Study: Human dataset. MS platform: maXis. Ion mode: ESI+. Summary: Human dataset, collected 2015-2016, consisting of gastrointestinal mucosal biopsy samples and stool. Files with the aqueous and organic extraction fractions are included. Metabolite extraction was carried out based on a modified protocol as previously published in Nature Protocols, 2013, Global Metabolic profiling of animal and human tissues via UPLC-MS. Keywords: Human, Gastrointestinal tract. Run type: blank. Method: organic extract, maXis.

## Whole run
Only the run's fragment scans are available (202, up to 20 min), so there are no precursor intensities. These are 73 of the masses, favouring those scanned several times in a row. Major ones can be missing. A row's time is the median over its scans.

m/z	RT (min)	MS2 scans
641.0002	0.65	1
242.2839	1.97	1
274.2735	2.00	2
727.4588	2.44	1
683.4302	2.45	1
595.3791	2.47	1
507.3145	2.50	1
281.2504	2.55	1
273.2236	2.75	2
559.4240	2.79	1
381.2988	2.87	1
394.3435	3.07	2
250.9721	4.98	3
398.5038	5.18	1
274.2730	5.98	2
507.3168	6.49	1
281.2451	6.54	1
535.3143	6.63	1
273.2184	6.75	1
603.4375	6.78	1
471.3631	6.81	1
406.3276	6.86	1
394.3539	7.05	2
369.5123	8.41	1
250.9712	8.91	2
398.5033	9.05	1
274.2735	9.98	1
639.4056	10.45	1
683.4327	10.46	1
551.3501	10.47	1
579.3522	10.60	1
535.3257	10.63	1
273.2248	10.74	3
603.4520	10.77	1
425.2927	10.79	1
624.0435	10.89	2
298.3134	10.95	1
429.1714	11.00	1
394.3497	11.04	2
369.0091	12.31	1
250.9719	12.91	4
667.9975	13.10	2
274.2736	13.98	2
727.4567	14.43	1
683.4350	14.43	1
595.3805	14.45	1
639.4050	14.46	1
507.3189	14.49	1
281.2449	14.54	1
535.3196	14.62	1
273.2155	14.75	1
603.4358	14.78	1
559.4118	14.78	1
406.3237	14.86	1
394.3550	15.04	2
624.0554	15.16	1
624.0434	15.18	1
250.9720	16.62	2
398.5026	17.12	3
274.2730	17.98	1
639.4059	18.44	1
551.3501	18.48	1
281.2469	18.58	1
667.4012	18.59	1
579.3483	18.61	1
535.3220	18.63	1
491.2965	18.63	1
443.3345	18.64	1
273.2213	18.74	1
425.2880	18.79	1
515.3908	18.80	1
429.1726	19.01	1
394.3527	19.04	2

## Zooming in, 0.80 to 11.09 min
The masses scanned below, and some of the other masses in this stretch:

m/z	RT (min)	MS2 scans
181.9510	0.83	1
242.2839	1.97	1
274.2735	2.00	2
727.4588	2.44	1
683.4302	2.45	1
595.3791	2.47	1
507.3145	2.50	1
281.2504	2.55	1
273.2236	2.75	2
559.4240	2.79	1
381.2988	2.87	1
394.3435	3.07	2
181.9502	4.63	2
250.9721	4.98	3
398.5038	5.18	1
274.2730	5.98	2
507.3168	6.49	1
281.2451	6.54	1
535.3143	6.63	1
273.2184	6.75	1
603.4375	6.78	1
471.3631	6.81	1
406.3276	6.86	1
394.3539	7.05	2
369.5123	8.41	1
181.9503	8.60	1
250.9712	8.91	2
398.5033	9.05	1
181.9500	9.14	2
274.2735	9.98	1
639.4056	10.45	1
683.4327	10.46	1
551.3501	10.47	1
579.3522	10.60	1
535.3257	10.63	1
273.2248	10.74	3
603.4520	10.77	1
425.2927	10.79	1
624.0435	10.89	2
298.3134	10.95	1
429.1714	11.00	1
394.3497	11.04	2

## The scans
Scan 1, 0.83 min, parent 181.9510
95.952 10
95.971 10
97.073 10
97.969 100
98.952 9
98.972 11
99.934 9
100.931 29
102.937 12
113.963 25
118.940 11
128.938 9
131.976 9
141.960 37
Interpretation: Likely inorganic or metal-containing ion. Confidence 0.80.

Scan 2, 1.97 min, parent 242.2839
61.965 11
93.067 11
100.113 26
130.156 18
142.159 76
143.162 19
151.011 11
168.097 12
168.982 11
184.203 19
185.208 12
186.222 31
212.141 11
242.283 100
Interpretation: Ion formula C16H36N+; adduct and structure open.

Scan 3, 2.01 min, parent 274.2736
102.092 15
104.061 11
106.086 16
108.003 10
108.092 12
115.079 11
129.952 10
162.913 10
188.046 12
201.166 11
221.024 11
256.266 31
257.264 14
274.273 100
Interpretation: Best ion formula, uncertain: C16H36NO2+.

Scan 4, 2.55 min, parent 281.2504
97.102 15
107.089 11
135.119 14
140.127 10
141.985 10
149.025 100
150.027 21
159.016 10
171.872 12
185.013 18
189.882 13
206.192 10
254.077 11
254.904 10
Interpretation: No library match. No confident formula. By mass alone: 97.102 C7H13+.

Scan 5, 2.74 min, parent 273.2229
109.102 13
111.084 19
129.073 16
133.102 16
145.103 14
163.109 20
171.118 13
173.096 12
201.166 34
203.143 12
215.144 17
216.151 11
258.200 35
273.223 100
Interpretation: Ion formula C19H29O+; adduct and structure open. This scan alone may not settle the call.

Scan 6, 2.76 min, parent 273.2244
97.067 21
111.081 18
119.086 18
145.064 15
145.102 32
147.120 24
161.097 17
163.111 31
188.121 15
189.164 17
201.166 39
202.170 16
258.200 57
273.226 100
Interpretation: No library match. No confident formula.

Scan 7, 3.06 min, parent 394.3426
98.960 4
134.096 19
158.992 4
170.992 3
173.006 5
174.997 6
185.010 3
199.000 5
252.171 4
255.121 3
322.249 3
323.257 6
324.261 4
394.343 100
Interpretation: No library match. No confident formula. By mass alone: 134.096 C9H12N+.

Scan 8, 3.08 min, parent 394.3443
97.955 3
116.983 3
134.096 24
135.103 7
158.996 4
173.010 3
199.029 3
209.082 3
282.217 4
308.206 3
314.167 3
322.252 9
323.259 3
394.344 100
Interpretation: Tentatively DODPA, CC(C)(C)CC(C)(C)c1ccc(Nc2ccc(C(C)(C)CC(C)(C)C)cc2)cc1 or a related isomer (C28H43N, [M+H]+). Confidence 0.58.
Annotated peaks:
m/z 134.096 C9H12N+
m/z 322.252 C23H32N+ loss of C5H12
m/z 394.344 C28H44N+ precursor
Chance of each structure for C28H43N [M+H]+:
DODPA, CC(C)(C)CC(C)(C)c1ccc(Nc2ccc(C(C)(C)CC(C)(C)C)cc2)cc1 (0.21)
other (0.79)

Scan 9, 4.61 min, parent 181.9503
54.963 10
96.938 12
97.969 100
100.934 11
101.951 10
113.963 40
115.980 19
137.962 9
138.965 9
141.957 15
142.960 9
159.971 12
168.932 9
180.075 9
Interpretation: Likely inorganic or metal-containing ion. This scan alone may not settle the call. Confidence 0.78.

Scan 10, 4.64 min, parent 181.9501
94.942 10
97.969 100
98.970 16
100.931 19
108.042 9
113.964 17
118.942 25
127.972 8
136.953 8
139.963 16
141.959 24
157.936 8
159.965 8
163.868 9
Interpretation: Likely inorganic or metal-containing ion. Confidence 0.80.

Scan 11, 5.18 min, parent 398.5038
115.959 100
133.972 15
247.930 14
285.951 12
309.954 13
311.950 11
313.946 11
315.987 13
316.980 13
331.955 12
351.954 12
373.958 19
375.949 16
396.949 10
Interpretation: Likely inorganic or metal-containing ion. This scan alone may not settle the call. Confidence 0.75.

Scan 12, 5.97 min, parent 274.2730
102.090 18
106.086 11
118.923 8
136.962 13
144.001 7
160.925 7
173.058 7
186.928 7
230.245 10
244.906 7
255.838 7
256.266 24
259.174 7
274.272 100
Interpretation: Best ion formula, uncertain: C16H36NO2+.

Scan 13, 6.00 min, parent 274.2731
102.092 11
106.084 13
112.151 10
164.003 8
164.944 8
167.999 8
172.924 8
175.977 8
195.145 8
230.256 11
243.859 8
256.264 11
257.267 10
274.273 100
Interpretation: Best ion formula, uncertain: C16H36NO2+.

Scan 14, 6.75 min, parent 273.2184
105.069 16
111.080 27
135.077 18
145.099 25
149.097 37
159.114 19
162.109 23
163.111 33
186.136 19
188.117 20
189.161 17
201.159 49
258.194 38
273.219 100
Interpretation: Ion formula C19H29O+; adduct and structure open. This scan alone may not settle the call. Some main peaks are unassigned, so the spectrum may be mixed.

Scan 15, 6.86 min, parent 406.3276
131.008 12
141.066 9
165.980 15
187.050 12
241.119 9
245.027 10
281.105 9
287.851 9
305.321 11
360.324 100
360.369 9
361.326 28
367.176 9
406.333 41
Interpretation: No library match. Tentative formulas, best first: C20H44N3O5+, score 0.18. Mass differences fit CH2O2 to 360.324.

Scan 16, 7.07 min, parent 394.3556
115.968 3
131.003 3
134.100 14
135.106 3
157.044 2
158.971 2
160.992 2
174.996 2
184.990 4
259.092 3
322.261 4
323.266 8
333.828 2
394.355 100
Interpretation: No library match. No confident formula.

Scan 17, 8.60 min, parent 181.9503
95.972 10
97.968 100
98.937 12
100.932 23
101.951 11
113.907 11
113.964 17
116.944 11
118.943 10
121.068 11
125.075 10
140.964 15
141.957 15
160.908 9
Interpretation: Likely inorganic or metal-containing ion. This scan alone may not settle the call. Confidence 0.78.

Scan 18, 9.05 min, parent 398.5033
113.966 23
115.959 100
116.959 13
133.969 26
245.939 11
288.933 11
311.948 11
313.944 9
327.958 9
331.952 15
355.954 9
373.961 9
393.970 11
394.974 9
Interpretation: Likely inorganic or metal-containing ion. Confidence 0.80.

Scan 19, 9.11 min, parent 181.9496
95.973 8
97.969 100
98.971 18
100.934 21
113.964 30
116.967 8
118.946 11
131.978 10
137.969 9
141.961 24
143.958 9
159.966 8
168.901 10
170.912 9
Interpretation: Likely inorganic or metal-containing ion. Confidence 0.80.

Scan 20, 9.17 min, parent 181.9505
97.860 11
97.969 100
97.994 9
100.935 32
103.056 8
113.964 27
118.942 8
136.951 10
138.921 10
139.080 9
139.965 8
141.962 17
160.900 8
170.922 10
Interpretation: Likely inorganic or metal-containing ion. Confidence 0.80.

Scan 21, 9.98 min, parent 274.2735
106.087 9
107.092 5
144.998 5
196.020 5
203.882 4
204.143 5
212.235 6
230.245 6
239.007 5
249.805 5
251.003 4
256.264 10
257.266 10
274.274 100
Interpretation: Best ion formula, uncertain: C16H36NO2+.

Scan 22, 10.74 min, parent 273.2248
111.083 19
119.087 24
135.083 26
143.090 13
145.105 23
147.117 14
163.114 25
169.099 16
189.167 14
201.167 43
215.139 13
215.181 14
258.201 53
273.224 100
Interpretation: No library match. Tentative formulas, best first: C16H33OS+, score 0.23.

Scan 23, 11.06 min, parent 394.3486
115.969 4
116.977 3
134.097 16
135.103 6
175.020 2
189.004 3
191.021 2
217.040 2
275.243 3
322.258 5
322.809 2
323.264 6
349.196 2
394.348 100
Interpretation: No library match. No confident formula. By mass alone: 134.097 C9H12N+.

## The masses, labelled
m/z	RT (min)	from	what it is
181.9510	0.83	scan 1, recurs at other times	probably an inorganic or metal-containing ion (perhaps background, or a peak's tail)
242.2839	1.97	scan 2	probably C16H36N+
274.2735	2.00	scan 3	tentatively C16H36NO2+
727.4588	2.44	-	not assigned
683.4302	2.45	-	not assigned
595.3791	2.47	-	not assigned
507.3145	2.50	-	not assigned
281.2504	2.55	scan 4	not assigned
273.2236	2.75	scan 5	probably C19H29O+
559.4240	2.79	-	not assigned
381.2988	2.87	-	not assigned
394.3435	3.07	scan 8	tentatively DODPA or an isomer, C28H43N [M+H]+, usually a lab contaminant
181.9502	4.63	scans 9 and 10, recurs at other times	probably an inorganic or metal-containing ion (perhaps background, or a peak's tail)
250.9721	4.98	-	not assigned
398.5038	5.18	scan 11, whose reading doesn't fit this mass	not assigned
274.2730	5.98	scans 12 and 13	tentatively C16H36NO2+
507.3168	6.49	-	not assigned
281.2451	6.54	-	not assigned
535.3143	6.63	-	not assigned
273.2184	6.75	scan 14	probably C19H29O+ (the spectrum may be mixed)
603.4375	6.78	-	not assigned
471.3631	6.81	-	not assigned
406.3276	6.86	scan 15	not assigned
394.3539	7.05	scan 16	not assigned
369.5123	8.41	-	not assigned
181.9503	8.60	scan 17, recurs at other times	probably an inorganic or metal-containing ion (perhaps background, or a peak's tail)
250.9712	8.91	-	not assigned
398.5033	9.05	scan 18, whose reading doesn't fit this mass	not assigned
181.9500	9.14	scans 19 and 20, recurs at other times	probably an inorganic or metal-containing ion (perhaps background, or a peak's tail)
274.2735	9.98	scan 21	tentatively C16H36NO2+
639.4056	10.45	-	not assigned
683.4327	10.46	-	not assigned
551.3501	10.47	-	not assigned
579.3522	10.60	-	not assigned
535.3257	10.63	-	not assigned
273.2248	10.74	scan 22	not assigned
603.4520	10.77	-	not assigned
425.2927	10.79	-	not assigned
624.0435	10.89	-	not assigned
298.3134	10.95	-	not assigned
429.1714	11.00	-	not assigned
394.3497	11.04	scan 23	not assigned